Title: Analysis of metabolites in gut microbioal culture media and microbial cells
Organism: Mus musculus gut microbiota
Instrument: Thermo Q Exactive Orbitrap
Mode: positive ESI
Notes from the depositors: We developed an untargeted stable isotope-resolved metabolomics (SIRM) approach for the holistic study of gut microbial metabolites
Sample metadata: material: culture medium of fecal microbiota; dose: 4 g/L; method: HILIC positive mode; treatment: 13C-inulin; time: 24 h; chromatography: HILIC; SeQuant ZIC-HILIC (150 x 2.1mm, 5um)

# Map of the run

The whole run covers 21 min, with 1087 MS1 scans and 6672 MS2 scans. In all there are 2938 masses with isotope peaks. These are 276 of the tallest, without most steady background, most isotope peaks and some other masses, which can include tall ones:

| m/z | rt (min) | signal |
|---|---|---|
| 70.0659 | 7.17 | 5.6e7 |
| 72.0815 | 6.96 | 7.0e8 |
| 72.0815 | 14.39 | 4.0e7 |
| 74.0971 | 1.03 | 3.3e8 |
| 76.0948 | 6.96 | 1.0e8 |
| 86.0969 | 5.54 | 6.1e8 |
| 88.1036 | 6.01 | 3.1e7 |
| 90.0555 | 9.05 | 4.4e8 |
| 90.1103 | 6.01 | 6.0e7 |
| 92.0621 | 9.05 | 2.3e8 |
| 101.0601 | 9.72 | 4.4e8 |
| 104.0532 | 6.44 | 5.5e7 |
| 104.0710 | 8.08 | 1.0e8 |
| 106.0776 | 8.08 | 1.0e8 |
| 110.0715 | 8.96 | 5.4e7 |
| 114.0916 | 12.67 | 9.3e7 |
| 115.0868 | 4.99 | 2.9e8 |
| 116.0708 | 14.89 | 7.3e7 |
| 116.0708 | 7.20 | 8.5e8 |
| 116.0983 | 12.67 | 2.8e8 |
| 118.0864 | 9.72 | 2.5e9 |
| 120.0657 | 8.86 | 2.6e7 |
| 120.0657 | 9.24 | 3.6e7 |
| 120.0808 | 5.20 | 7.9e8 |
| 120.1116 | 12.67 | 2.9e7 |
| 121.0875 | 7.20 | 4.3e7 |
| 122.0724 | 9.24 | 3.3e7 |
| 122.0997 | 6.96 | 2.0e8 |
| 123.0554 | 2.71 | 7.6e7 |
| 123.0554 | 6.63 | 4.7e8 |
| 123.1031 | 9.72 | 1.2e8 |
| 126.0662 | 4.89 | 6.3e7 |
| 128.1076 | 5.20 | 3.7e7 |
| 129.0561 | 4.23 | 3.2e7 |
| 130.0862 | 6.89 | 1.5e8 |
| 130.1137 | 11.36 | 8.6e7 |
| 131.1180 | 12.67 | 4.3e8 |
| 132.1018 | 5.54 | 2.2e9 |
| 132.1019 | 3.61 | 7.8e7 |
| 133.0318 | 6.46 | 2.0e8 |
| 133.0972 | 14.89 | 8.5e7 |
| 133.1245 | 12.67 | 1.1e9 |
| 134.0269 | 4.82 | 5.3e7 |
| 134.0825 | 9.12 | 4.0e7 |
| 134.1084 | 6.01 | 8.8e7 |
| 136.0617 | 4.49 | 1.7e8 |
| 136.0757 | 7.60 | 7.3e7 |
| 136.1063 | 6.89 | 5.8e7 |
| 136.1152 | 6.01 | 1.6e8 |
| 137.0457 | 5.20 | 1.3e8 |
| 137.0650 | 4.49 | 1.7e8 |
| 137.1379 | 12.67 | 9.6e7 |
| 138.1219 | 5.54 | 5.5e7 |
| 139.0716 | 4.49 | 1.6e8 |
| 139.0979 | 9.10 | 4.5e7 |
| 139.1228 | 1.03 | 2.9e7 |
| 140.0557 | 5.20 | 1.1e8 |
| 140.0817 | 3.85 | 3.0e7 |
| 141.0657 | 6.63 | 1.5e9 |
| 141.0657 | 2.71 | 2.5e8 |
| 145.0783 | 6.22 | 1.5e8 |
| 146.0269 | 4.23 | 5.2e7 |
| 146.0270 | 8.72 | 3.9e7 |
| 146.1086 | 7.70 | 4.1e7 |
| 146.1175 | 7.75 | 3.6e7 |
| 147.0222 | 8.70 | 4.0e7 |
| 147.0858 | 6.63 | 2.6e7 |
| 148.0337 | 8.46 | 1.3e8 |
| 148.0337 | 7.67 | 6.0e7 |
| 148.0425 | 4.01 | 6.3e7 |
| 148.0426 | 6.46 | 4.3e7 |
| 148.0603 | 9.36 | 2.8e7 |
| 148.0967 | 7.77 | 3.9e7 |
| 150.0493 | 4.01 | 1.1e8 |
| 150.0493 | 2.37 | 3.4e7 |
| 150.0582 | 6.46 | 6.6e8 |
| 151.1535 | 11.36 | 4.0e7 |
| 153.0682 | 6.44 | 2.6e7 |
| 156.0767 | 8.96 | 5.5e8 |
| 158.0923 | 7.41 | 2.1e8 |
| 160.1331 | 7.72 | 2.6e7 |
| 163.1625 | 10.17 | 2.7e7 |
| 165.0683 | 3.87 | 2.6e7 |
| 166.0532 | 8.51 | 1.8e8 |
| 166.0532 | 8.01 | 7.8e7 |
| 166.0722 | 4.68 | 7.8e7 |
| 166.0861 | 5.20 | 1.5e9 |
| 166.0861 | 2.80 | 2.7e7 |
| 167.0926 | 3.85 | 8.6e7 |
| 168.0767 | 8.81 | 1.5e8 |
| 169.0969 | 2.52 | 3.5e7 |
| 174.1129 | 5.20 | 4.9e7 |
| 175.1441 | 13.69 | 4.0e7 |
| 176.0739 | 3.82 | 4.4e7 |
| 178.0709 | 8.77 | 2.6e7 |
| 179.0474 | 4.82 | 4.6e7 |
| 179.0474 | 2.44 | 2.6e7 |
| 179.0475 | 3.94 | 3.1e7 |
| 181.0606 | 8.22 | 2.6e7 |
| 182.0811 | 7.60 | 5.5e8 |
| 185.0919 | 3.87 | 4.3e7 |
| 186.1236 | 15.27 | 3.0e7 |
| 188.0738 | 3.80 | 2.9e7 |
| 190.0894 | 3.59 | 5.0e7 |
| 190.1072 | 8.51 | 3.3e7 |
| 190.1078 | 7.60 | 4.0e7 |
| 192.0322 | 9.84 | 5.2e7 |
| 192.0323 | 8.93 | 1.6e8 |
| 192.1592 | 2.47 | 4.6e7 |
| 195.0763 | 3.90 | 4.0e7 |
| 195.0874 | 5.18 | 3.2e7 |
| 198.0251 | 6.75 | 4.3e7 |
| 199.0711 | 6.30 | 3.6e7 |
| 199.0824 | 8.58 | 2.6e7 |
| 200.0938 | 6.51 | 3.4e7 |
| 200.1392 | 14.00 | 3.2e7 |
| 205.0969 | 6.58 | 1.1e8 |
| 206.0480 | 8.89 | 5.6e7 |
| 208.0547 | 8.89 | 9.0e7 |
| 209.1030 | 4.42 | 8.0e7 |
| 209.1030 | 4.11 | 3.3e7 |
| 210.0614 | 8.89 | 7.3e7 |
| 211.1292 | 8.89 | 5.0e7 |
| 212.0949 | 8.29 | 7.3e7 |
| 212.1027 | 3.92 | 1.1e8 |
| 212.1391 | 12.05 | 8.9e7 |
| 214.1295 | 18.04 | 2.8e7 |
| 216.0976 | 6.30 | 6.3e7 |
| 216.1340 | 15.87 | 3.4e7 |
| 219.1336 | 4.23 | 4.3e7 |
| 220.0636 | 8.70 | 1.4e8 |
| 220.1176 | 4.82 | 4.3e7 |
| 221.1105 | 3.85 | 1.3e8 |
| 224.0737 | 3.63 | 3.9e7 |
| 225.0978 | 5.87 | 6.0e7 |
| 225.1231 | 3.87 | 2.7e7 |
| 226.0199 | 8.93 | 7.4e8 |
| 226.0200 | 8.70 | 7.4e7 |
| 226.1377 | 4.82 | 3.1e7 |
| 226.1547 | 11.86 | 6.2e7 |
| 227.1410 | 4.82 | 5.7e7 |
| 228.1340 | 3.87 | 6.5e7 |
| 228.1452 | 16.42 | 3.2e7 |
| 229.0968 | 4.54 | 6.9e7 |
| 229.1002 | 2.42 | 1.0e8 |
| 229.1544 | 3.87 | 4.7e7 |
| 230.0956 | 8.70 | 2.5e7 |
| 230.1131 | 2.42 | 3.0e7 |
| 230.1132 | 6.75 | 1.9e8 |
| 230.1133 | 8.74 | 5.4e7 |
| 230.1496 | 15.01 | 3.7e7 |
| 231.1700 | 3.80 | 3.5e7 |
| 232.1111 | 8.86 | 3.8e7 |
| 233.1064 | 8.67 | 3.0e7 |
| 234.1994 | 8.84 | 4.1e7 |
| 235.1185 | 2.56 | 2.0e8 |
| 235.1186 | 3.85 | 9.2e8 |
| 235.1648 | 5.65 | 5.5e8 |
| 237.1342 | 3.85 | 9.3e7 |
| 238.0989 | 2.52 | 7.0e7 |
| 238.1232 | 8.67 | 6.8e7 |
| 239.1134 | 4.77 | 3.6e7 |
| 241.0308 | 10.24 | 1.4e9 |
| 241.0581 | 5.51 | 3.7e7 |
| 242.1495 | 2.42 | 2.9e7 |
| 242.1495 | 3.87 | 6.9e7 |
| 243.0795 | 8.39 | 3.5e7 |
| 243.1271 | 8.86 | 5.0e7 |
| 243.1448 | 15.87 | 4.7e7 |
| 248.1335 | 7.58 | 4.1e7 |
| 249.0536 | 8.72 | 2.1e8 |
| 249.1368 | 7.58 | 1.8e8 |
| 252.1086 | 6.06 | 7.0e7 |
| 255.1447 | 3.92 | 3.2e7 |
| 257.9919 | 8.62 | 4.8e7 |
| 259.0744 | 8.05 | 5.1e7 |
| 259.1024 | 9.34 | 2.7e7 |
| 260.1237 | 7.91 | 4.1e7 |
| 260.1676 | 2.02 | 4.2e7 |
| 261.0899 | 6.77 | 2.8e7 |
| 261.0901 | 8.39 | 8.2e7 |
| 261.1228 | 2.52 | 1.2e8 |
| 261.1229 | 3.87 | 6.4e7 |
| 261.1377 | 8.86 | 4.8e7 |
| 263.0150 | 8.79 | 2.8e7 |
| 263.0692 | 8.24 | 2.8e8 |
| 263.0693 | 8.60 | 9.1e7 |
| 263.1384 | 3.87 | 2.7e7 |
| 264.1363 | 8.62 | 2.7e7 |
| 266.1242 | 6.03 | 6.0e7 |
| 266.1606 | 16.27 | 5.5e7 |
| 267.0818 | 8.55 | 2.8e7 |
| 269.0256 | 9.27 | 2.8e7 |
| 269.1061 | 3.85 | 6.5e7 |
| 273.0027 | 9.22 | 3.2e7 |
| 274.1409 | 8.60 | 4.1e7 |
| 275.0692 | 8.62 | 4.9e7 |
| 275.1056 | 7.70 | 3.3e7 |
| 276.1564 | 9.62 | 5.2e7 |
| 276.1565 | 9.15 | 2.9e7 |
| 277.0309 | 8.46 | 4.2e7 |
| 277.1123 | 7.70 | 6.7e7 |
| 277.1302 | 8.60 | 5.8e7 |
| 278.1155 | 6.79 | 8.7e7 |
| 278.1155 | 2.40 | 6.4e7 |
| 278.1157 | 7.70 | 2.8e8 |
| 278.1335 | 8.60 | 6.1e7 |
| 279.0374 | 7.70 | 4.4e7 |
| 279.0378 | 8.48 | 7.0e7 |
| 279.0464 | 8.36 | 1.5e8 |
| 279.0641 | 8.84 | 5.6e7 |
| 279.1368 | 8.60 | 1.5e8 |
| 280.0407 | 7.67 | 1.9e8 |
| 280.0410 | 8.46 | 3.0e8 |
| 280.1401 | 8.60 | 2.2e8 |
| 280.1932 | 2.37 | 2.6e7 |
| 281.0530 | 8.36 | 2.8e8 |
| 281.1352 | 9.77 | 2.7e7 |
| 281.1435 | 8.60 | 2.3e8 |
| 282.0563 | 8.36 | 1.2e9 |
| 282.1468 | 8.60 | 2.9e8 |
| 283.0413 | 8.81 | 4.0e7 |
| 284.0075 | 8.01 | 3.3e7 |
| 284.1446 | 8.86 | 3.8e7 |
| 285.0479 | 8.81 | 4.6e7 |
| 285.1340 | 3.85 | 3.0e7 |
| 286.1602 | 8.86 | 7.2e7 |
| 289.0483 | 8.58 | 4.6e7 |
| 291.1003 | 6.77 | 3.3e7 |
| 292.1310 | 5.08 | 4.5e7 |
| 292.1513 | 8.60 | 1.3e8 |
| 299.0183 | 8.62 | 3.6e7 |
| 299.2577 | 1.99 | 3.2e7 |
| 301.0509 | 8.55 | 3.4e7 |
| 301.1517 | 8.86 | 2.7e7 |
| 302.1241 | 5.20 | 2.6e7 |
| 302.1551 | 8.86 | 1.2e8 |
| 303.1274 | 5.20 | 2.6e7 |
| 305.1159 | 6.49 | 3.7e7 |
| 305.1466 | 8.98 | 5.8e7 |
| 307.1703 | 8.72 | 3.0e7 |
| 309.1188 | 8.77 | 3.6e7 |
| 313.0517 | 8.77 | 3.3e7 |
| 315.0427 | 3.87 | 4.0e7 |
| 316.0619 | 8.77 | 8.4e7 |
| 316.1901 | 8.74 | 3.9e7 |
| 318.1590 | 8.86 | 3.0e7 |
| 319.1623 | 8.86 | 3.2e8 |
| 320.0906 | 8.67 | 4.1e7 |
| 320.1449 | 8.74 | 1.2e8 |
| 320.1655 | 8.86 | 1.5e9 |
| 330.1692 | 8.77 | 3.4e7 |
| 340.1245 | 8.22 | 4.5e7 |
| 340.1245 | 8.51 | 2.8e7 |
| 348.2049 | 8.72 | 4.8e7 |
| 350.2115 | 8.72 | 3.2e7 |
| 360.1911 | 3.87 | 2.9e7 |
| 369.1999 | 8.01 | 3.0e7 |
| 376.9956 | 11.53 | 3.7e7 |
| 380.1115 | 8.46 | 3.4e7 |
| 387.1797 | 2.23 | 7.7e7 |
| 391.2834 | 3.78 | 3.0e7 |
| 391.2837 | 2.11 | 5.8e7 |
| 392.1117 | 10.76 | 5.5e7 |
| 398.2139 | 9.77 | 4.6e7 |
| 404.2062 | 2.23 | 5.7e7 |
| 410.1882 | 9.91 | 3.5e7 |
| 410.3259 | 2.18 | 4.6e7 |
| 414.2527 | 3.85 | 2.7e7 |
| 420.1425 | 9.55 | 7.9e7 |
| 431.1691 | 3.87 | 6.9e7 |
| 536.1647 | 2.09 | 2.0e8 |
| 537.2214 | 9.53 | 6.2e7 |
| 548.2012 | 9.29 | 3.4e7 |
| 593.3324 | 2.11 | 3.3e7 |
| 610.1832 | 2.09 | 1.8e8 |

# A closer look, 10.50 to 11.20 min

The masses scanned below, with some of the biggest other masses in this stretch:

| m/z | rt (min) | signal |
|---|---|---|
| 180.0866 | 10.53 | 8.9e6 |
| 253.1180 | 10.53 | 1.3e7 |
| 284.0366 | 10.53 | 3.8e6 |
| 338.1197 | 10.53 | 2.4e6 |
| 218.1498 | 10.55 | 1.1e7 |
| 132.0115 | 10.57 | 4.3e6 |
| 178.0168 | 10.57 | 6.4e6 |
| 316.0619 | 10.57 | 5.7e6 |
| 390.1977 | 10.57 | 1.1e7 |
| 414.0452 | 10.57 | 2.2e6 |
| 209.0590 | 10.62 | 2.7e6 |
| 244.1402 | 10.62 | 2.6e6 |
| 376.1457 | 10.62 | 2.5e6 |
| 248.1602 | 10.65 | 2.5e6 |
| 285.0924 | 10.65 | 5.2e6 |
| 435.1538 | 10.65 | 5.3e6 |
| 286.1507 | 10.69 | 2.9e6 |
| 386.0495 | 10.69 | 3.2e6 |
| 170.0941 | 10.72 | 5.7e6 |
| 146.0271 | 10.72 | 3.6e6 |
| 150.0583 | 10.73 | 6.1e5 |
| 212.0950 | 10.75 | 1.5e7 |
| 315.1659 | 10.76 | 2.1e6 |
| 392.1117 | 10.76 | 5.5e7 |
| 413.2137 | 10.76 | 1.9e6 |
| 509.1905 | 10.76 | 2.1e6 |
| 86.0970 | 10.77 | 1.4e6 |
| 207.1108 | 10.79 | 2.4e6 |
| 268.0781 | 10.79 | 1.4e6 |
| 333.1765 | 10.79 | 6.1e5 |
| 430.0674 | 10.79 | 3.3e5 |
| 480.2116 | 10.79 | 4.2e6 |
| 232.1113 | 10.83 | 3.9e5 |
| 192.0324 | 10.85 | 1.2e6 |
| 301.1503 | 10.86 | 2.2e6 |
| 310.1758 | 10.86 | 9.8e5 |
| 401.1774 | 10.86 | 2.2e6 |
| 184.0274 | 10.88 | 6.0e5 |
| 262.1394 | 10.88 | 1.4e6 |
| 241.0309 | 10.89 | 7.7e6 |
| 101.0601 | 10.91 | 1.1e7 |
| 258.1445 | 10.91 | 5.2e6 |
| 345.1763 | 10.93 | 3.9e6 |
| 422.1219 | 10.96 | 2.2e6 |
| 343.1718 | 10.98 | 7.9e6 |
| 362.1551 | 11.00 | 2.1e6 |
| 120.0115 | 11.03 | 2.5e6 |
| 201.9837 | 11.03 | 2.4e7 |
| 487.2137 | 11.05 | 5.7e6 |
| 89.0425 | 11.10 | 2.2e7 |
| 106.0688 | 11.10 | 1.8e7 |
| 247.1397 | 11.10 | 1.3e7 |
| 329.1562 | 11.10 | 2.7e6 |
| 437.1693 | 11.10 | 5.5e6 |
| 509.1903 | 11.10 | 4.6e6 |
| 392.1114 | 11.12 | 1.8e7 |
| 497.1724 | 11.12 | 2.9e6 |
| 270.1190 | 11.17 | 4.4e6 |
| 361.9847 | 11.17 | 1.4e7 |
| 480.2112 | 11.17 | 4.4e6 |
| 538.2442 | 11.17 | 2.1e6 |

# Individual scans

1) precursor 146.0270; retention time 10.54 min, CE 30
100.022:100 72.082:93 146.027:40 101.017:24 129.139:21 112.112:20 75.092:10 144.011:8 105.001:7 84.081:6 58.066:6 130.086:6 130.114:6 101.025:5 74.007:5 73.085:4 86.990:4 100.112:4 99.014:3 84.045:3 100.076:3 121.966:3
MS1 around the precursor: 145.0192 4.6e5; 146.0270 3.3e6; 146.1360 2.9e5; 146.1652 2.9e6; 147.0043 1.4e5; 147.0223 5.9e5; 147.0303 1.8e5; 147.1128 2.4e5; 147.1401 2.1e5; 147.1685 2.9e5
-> Composition C5H8NO2S+; not identified further. The spectrum may be mixed.

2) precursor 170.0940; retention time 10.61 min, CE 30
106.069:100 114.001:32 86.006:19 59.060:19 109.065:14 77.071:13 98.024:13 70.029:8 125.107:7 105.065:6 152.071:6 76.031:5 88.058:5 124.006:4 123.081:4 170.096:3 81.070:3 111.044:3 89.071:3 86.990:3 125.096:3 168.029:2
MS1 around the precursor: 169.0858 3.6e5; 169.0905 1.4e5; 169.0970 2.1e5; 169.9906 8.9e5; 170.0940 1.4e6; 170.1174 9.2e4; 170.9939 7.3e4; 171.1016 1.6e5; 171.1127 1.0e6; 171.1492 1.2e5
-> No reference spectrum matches. No confident formula. Low-mass fragments fit 109.065 C7H9O+, 98.024 C4H4NO2+, 77.071 C2H9N2O+, 70.029 C3H4NO+, 59.060 C2H7N2+.

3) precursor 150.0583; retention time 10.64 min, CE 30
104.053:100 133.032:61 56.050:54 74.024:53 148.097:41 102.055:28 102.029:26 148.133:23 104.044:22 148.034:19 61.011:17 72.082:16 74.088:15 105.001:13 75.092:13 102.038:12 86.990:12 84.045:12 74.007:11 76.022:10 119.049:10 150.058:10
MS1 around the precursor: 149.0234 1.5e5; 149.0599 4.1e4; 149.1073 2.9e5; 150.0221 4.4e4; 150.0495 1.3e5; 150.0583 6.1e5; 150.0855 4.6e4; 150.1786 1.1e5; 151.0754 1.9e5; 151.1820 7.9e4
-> Tentatively Methionine, CSCCC(N)C(=O)O (C5H11NO2S, [M+H]+). Estimated probability 0.57.
Peak assignments:
56.050 = C3H6N+ loss of C2H6O2S
61.011 = C2H5S+ loss of C3H7NO2
72.082 = C4H10N+ loss of CH2O2S
74.007 = C2H4NS+ loss of C3H8O2
74.024 = C2H4NO2+ loss of C3H8S
76.022 = C2H6NS+ loss of C3H6O2
84.045 = C4H6NO+
86.990 = C3H3OS+
102.038 = C4H8NS+ loss of CH4O2
102.055 = C4H8NO2+ loss of CH4S
104.053 = C4H10NS+ loss of CH2O2
105.001 = C3H5O2S+ loss of C2H7N
133.032 = C5H9O2S+ loss of NH3
150.058 = precursor
Possible structures for C5H11NO2S [M+H]+ (probability):
Methionine, CSCCC(N)C(=O)O (0.57)
other (0.43)

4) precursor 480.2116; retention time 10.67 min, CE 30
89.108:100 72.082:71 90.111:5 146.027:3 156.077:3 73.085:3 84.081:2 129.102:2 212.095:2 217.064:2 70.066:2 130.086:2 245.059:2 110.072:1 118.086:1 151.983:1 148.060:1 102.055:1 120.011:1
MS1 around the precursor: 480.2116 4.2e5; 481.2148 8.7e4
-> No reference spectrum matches. No confident formula. Low-mass fragments fit 89.108 C4H13N2+, 72.082 C4H10N+.

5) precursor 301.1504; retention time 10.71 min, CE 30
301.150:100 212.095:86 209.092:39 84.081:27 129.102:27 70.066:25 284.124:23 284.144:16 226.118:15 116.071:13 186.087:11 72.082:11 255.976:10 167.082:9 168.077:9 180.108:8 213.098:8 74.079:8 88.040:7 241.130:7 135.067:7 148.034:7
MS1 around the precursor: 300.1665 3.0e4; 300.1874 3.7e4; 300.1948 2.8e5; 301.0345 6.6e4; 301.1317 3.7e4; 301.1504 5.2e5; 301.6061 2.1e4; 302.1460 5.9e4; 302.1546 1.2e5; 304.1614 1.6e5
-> Tentative composition C12H21N4O5+. Estimated probability 0.82.
Peak assignments:
70.066 = C4H8N+
72.082 = C4H10N+
84.081 = C5H10N+
88.040 = C3H6NO2+
116.071 = C5H10NO2+
129.102 = C6H13N2O+
135.067 = C6H7N4+
167.082 = C8H11N2O2+
168.077 = C7H10N3O2+
186.087 = C7H12N3O3+
209.092 = C10H13N2O3+ loss of C2H8N2O2
226.118 = C10H16N3O3+ loss of C2H5NO2
241.130 = C10H17N4O3+ loss of C2H4O2
284.124 = C12H18N3O5+ loss of NH3
301.150 = precursor

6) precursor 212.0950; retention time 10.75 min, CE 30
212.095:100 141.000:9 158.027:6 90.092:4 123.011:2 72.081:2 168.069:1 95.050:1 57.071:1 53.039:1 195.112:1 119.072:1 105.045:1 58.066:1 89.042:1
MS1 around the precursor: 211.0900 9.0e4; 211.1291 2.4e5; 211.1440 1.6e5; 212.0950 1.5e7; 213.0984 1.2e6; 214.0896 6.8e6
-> Tentative composition C7H18NO4S+.

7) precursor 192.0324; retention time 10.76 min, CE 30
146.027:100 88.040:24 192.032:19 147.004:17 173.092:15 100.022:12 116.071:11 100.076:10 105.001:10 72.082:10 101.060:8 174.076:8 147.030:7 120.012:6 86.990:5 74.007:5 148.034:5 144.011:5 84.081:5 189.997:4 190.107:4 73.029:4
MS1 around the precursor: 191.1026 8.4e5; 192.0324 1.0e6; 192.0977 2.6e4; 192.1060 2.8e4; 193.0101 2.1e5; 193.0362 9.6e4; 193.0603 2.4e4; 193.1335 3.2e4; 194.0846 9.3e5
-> Composition C6H10NO4S+; not identified further. Estimated probability 1.00.
Peak assignments:
72.082 = C4H10N+
74.007 = C2H4NS+
84.081 = C5H10N+
86.990 = C3H3OS+
88.040 = C3H6NO2+
100.022 = C4H6NS+ loss of C2H4O4
100.076 = C5H10NO+ loss of CO3S
101.060 = C5H9O2+ loss of CHNO2S
105.001 = C3H5O2S+ loss of C3H5NO2
116.071 = C5H10NO2+ loss of CO2S
120.012 = C3H6NO2S+ loss of C3H4O2
144.011 = C5H6NO2S+ loss of CH4O2
146.027 = C5H8NO2S+ loss of CH2O2
192.032 = precursor

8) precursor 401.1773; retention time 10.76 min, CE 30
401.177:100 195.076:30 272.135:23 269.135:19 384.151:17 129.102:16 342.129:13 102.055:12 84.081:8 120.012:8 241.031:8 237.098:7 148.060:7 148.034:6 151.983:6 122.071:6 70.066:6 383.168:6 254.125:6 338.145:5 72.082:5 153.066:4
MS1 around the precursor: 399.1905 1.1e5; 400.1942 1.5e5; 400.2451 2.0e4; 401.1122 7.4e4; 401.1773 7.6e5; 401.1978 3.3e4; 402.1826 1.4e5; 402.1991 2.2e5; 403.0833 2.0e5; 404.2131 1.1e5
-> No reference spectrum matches. Tentative formulas, best first: C15H25N6O7+, score 0.59. Top candidate: [M+H]+ of C15H24N6O7. If C15H25N6O7+: peaks explained: 384.151 C15H22N5O7+, 383.168 C15H23N6O6+, 338.145 C14H20N5O5+, 272.135 C10H18N5O4+, 241.031 C6H5N6O5+, 195.076 C9H11N2O3+, 153.066 C7H9N2O2+, 151.983 C2H2NO7+, 148.060 C5H10NO4+, 129.102 C6H13N2O+, 122.071 C6H8N3+, 102.055 C4H8NO2+, 84.081 C5H10N+, 72.082 C4H10N+, 70.066 C4H8N+. Precursor loses NH3 to 384.151, H2O to 383.168, C5H7NO3 to 272.135, C5H8O4 to 269.135.

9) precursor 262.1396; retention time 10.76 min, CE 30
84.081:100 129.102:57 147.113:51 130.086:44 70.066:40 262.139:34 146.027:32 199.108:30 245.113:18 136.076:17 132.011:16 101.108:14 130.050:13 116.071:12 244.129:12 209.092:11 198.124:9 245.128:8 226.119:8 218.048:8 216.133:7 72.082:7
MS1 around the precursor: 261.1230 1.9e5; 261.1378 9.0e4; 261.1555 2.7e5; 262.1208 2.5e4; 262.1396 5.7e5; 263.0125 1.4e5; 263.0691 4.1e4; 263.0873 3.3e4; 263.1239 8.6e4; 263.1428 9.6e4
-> Likely formula C10H19N3O5 ([M+H]+, ion C10H20N3O5+). This scan alone may not settle the call. Estimated probability 0.92.
Peak assignments:
70.066 = C4H8N+
72.082 = C4H10N+
84.081 = C5H10N+
101.108 = C5H13N2+
116.071 = C5H10NO2+
129.102 = C6H13N2O+
130.050 = C5H8NO3+
130.086 = C6H12NO2+
136.076 = C8H10NO+
147.113 = C6H15N2O2+
198.124 = C9H16N3O2+ loss of CH2O2 + H2O
199.108 = C9H15N2O3+ loss of CH5NO2
209.092 = C10H13N2O3+ loss of 2 H2O + NH3
226.119 = C10H16N3O3+ loss of 2 H2O
244.129 = C10H18N3O4+ loss of H2O
245.113 = C10H17N2O5+ loss of NH3
262.139 = precursor

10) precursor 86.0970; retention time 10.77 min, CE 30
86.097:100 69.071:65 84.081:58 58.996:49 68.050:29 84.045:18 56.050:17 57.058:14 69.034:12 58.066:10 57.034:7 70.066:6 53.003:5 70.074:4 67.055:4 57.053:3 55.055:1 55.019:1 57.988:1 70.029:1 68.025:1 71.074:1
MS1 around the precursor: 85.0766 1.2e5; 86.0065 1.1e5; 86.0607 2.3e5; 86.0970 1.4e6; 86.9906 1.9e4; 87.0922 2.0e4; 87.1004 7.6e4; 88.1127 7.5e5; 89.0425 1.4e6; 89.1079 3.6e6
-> Likely formula C5H11N ([M+H]+, ion C5H12N+).

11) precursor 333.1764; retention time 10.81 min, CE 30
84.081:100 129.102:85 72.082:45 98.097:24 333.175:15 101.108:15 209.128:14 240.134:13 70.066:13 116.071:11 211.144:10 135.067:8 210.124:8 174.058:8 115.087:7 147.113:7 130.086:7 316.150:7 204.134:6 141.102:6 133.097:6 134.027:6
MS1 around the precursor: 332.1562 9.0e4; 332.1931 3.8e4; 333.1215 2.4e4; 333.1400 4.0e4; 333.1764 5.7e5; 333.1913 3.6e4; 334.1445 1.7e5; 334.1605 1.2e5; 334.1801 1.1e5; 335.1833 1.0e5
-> Likely formula C13H24N4O6 ([M+H]+, ion C13H25N4O6+). Estimated probability 0.79.
Peak assignments:
70.066 = C4H8N+
72.082 = C4H10N+
84.081 = C5H10N+
98.097 = C6H12N+
101.108 = C5H13N2+
115.087 = C5H11N2O+
116.071 = C5H10NO2+
129.102 = C6H13N2O+
130.086 = C6H12NO2+
133.097 = C5H13N2O2+
135.067 = C6H7N4+
141.102 = C7H13N2O+
147.113 = C6H15N2O2+
204.134 = C8H18N3O3+
209.128 = C11H17N2O2+
210.124 = C10H16N3O2+
211.144 = C11H19N2O2+
240.134 = C11H18N3O3+ loss of C2H7NO3
316.150 = C13H22N3O6+ loss of NH3
333.175 = precursor

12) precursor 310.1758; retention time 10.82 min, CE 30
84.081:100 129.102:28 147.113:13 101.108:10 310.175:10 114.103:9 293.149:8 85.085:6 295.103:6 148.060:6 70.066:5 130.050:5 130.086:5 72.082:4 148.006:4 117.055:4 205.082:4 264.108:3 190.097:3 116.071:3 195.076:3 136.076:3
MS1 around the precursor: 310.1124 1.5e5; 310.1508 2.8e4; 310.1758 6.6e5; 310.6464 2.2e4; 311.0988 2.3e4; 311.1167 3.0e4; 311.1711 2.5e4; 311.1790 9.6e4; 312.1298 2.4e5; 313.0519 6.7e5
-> [M+H]+ of C15H23N3O4; a weak lead is H-Lys-Tyr-OH, NCCCCC(N)C(=O)NC(Cc1ccc(O)cc1)C(=O)O or something close to it. Estimated probability 0.52.
Peak assignments:
70.066 = C4H8N+
72.082 = C4H10N+
84.081 = C5H10N+
101.108 = C5H13N2+
114.103 = C5H12N3+
129.102 = C6H13N2O+
130.050 = C5H8NO3+
130.086 = C6H12NO2+
147.113 = C6H15N2O2+
148.060 = C5H10NO4+
293.149 = C15H21N2O4+ loss of NH3
310.175 = precursor
Possible structures for C15H23N3O4 [M+H]+ (probability):
H-Lys-Tyr-OH, NCCCCC(N)C(=O)NC(Cc1ccc(O)cc1)C(=O)O (0.39)
tyrosyllysine, NCCCCC(NC(=O)C(N)Cc1ccc(O)cc1)C(=O)O (0.16)
other (0.45)

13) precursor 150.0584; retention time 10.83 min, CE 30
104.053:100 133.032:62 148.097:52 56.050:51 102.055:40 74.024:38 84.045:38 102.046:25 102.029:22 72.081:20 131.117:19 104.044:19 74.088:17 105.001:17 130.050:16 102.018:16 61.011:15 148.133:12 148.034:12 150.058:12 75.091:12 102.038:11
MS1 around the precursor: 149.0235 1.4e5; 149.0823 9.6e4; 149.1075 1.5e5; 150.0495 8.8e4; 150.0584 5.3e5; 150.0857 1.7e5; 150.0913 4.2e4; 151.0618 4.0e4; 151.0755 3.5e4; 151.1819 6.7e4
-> Tentatively Methionine, CSCCC(N)C(=O)O (C5H11NO2S, [M+H]+). Estimated probability 0.57. Likely class: Carboxylic acids and derivatives.
Peak assignments:
56.050 = C3H6N+ loss of C2H6O2S
61.011 = C2H5S+ loss of C3H7NO2
72.081 = C4H10N+ loss of CH2O2S
74.024 = C2H4NO2+ loss of C3H8S
84.045 = C4H6NO+
102.038 = C4H8NS+ loss of CH4O2
102.055 = C4H8NO2+ loss of CH4S
104.053 = C4H10NS+ loss of CH2O2
105.001 = C3H5O2S+ loss of C2H7N
133.032 = C5H9O2S+ loss of NH3
150.058 = precursor
Possible structures for C5H11NO2S [M+H]+ (probability):
Methionine, CSCCC(N)C(=O)O (0.57)
Ethyl L-cysteinate, CCOC(=O)C(N)CS (0.03)
other (0.40)

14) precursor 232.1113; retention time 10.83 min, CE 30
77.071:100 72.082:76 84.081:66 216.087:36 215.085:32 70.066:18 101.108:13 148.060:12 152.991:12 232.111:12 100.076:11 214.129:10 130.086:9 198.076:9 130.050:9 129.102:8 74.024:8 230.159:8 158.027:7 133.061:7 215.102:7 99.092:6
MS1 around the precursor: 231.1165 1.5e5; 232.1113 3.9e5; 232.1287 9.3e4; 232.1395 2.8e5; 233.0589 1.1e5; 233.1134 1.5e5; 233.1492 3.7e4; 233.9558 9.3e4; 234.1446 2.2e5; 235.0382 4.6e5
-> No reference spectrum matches. No confident formula. Precursor loses NH3 to 215.085. Low-mass fragments fit 101.108 C5H13N2+, 100.076 C5H10NO+, 99.092 C5H11N2+, 84.081 C5H10N+, 77.071 C2H9N2O+, 74.024 C2H4NO2+, 72.082 C4H10N+, 70.066 C4H8N+.

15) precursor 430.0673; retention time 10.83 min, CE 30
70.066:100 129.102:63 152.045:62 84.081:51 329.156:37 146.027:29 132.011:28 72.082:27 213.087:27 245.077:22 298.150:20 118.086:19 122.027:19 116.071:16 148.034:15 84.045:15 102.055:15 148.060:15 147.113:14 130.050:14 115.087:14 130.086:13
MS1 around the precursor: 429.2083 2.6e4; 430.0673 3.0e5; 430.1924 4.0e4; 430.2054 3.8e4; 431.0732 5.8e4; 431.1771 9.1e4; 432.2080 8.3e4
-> Likely formula C14H21N3O8S ([M+K]+, ion C14H21KN3O8S+). This ion alone may not settle the call. Estimated probability 0.83.
Peak assignments:
70.066 = C4H8N+
72.082 = C4H10N+
84.045 = C4H6NO+
84.081 = C5H10N+
102.055 = C4H8NO2+
115.087 = C5H11N2O+
116.071 = C5H10NO2+
118.086 = C5H12NO2+
122.027 = C3H8NO2S+
129.102 = C6H13N2O+
130.050 = C5H8NO3+
130.086 = C6H12NO2+
132.011 = C4H6NO2S+
146.027 = C5H8NO2S+
147.113 = C6H15N2O2+
148.034 = C9H8S+•
148.060 = C5H10NO4+
152.045 = C6H6N3O2+
213.087 = C9H13N2O4+

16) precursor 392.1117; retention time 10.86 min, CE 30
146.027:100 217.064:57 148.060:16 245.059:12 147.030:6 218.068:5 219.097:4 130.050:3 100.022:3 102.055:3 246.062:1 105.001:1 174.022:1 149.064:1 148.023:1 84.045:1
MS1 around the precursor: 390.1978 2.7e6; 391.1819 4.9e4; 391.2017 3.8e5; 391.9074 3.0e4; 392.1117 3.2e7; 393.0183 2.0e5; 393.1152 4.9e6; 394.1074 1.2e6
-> Elutes with scan 15, and the two masses fit one molecule, C14H21N3O8S, as [M+K]+ there and [M+H]+ here. The ion is then C14H22N3O8S+.
Peak assignments:
146.027 = C5H8NO2S+
148.060 = C5H10NO4+
217.064 = C8H13N2O3S+
245.059 = C9H13N2O4S+

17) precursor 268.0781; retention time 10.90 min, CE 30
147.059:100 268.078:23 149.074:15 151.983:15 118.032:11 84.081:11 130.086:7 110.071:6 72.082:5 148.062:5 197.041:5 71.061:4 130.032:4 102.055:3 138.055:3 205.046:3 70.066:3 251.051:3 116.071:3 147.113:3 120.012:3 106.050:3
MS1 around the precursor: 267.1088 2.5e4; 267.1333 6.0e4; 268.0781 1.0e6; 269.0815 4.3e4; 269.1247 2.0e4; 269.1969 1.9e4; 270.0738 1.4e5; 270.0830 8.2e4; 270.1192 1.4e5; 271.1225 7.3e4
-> Likely formula C8H17N3O3S2 ([M+H]+, ion C8H18N3O3S2+). Estimated probability 0.91. Likely class: Carboxylic acids and derivatives.
Peak assignments:
72.082 = C4H10N+
84.081 = C5H10N+
110.071 = C5H8N3+
118.032 = C4H8NOS+
130.086 = C6H12NO2+
147.059 = C5H11N2OS+
149.074 = C5H13N2OS+
151.983 = C3H6NO2S2+
197.041 = C5H13N2O2S2+ loss of C3H5NO
268.078 = precursor
Possible structures for C8H17N3O3S2 [M+H]+ (probability):
NCCC(=O)NCCSSCC(N)C(=O)O (in silico) (0.21)
other (0.79)

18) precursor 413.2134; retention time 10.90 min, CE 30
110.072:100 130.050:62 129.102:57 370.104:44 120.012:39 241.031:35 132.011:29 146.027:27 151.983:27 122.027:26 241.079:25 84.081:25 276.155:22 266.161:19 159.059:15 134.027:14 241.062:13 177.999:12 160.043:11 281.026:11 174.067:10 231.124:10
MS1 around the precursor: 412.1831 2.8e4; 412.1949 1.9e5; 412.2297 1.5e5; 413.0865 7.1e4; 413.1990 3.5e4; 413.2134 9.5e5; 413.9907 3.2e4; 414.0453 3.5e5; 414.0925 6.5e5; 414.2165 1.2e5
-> Likely formula C17H28N6O6 ([M+H]+, ion C17H29N6O6+). Estimated probability 0.96.
Peak assignments:
84.081 = C5H10N+
110.072 = C5H8N3+
129.102 = C6H13N2O+
130.050 = C5H8NO3+
174.067 = C9H8N3O+
241.031 = C6H5N6O5+
Possible structures for C17H28N6O6 [M+H]+ (probability):
NCCCCC(NC(=O)C(N)Cc1cnc[nH]1)C(=O)NC(CCC(=O)O)C(=O)O (0.50)
other (0.50)

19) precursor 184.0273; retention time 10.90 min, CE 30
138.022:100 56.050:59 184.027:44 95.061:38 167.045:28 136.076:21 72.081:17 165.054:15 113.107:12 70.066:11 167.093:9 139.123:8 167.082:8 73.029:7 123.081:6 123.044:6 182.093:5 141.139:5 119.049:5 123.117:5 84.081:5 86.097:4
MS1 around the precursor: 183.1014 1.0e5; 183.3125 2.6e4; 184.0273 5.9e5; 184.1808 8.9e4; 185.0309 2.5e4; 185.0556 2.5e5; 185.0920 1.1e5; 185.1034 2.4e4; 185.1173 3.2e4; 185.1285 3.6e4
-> Likely formula C4H9NO5S ([M+H]+, ion C4H10NO5S+). Estimated probability 0.95.
Peak assignments:
56.050 = C3H6N+
70.066 = C4H8N+
73.029 = C3H5O2+
138.022 = C3H8NO3S+ loss of CH2O2
184.027 = precursor
Possible structures for C4H9NO5S [M+H]+ (probability):
Homocysteic acid, NC(CCS(=O)(=O)O)C(=O)O (0.24)
2-(2-sulfoethylamino)acetic acid, O=C(O)CNCCS(=O)(=O)O (in silico) (0.03)
other (0.73)

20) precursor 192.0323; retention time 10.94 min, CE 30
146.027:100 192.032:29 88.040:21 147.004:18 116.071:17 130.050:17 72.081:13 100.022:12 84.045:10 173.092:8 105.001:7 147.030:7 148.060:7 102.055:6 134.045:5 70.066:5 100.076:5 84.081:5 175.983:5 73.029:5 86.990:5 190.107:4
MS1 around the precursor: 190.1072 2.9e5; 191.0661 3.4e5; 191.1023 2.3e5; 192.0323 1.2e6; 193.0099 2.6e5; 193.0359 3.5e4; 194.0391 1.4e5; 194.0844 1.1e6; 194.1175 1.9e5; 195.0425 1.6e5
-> Composition C6H10NO4S+; not identified further. Estimated probability 1.00.
Peak assignments:
70.066 = C4H8N+
72.081 = C4H10N+
73.029 = C3H5O2+
84.045 = C4H6NO+
84.081 = C5H10N+
86.990 = C3H3OS+
88.040 = C3H6NO2+
100.022 = C4H6NS+ loss of C2H4O4
100.076 = C5H10NO+ loss of CO3S
102.055 = C4H8NO2+ loss of C2H2O2S
105.001 = C3H5O2S+ loss of C3H5NO2
116.071 = C5H10NO2+ loss of CO2S
130.050 = C5H8NO3+ loss of CH2OS
134.045 = C4H8NO4+ loss of C2H2S
146.027 = C5H8NO2S+ loss of CH2O2
148.060 = C5H10NO4+ loss of CS
192.032 = precursor

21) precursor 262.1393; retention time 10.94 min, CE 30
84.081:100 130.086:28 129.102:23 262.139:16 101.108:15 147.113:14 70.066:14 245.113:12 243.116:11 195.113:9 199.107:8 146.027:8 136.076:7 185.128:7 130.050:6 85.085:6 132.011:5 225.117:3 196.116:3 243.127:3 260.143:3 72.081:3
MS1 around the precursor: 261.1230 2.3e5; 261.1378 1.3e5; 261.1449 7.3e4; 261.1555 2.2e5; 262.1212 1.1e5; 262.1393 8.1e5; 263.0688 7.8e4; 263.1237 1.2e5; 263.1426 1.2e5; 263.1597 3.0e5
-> Composition C10H20N3O5+; not identified further. Estimated probability 1.00.
Peak assignments:
70.066 = C4H8N+
84.081 = C5H10N+
101.108 = C5H13N2+
129.102 = C6H13N2O+
130.050 = C5H8NO3+
130.086 = C6H12NO2+
136.076 = C8H10NO+
147.113 = C6H15N2O2+
185.128 = C9H17N2O2+ loss of CH3NO3
199.107 = C9H15N2O3+ loss of CH5NO2
245.113 = C10H17N2O5+ loss of NH3
262.139 = precursor

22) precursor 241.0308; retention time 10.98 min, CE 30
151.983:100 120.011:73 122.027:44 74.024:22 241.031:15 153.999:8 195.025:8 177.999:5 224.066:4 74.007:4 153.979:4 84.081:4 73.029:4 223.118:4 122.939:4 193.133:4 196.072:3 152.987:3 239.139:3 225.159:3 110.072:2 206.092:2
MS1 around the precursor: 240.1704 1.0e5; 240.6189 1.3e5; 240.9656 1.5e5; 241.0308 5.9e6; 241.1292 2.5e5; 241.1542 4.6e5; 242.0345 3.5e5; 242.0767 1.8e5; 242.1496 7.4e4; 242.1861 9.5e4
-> Level 2: Cystine | C6H12N2O4S2 | [M+H]+ | C(=O)(O)C(N)CSSCC(N)C(=O)O.
Peak assignments:
74.007 = C2H4NS+
74.024 = C2H4NO2+
120.011 = C3H6NO2S+
122.027 = C3H8NO2S+
151.983 = C3H6NO2S2+ loss of C3H7NO2
153.999 = C3H8NO2S2+ loss of C3H5NO2
177.999 = C5H8NO2S2+ loss of CH5NO2
195.025 = C5H11N2O2S2+ loss of CH2O2
241.031 = precursor

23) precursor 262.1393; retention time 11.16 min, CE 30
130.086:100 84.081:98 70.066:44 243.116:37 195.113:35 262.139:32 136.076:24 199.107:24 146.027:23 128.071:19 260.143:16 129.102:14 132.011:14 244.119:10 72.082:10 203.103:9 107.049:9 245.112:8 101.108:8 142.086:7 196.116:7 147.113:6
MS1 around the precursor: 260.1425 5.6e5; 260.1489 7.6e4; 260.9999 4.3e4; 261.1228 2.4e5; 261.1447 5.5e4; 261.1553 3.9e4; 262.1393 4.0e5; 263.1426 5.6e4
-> Likely formula C10H19N3O5 ([M+H]+, ion C10H20N3O5+). Estimated probability 0.98.
Peak assignments:
70.066 = C4H8N+
72.082 = C4H10N+
84.081 = C5H10N+
101.108 = C5H13N2+
107.049 = C7H7O+
128.071 = C6H10NO2+
129.102 = C6H13N2O+
130.086 = C6H12NO2+
136.076 = C8H10NO+
142.086 = C7H12NO2+
147.113 = C6H15N2O2+
199.107 = C9H15N2O3+ loss of CH5NO2
203.103 = C8H15N2O4+ loss of C2H5NO
245.112 = C10H17N2O5+ loss of NH3
262.139 = precursor

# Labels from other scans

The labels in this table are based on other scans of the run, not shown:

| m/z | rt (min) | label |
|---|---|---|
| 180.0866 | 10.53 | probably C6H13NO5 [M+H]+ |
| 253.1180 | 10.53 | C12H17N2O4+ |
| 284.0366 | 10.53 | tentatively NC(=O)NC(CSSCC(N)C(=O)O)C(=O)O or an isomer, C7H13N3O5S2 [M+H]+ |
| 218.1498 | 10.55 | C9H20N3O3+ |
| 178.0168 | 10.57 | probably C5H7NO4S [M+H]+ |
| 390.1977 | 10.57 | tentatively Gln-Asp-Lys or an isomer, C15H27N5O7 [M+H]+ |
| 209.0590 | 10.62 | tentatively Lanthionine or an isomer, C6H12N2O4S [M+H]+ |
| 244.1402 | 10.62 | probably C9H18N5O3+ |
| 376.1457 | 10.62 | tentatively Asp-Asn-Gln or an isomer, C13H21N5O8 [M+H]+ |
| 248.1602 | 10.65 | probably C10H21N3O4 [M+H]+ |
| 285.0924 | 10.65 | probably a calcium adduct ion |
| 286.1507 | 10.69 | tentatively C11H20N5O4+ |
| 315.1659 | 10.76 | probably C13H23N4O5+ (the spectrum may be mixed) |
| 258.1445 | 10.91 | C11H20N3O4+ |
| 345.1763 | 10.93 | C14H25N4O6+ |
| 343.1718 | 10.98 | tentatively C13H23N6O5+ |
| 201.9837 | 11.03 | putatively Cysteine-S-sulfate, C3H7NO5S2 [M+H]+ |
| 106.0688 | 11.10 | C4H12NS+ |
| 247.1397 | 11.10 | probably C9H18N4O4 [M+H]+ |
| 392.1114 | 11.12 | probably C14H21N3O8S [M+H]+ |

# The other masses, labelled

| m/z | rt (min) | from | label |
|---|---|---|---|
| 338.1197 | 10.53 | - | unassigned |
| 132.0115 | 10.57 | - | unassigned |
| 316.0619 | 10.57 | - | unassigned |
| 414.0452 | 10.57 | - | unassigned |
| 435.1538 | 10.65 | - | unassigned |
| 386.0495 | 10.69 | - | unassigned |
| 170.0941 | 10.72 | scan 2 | unassigned |
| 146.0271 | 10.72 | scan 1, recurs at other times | probably C5H8NO2S+ (the spectrum may be mixed) (perhaps background, or a peak's tail) |
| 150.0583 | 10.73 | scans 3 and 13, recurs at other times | tentatively Methionine, C5H11NO2S [M+H]+ (perhaps background, or a peak's tail) |
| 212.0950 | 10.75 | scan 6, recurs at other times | tentatively C7H18NO4S+ (perhaps background, or a peak's tail) |
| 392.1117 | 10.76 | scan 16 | probably C14H21N3O8S [M+H]+ |
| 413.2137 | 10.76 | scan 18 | probably C17H28N6O6 [M+H]+ |
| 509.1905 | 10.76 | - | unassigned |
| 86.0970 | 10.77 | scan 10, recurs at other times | probably C5H11N [M+H]+ (perhaps background, or a peak's tail) |
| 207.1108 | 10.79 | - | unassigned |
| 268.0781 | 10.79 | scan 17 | probably C8H17N3O3S2 [M+H]+ |
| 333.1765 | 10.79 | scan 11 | probably C13H24N4O6 [M+H]+ |
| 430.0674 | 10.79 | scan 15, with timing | probably [M+K]+ of the molecule that gives 392.1117 (C14H21N3O8S) |
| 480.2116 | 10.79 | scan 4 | unassigned |
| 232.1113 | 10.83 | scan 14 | unassigned |
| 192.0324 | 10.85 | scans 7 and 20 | C6H10NO4S+ |
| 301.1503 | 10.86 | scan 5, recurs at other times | tentatively C12H21N4O5+ (perhaps background, or a peak's tail) |
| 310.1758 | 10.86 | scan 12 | tentatively H-Lys-Tyr-OH or an isomer, C15H23N3O4 [M+H]+ |
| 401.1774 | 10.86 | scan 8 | unassigned |
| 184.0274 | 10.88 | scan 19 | probably C4H9NO5S [M+H]+ |
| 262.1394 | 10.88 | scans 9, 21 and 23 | probably C10H19N3O5 [M+H]+ |
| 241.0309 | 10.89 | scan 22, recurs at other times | putatively Cystine, C6H12N2O4S2 [M+H]+ (perhaps background, or a peak's tail) |
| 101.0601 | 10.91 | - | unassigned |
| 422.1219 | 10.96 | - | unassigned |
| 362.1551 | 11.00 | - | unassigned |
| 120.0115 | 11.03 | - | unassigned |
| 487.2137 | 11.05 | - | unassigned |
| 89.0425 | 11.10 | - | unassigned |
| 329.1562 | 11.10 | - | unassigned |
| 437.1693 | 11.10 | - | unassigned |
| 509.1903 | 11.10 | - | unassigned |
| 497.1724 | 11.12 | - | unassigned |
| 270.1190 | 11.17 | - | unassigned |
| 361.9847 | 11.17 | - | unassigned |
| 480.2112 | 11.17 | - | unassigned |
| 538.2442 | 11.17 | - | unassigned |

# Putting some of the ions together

- At 10.76 min, 2 masses probably come from one molecule, C14H21N3O8S: 392.1117 [M+H]+ and 430.0674 [M+K]+.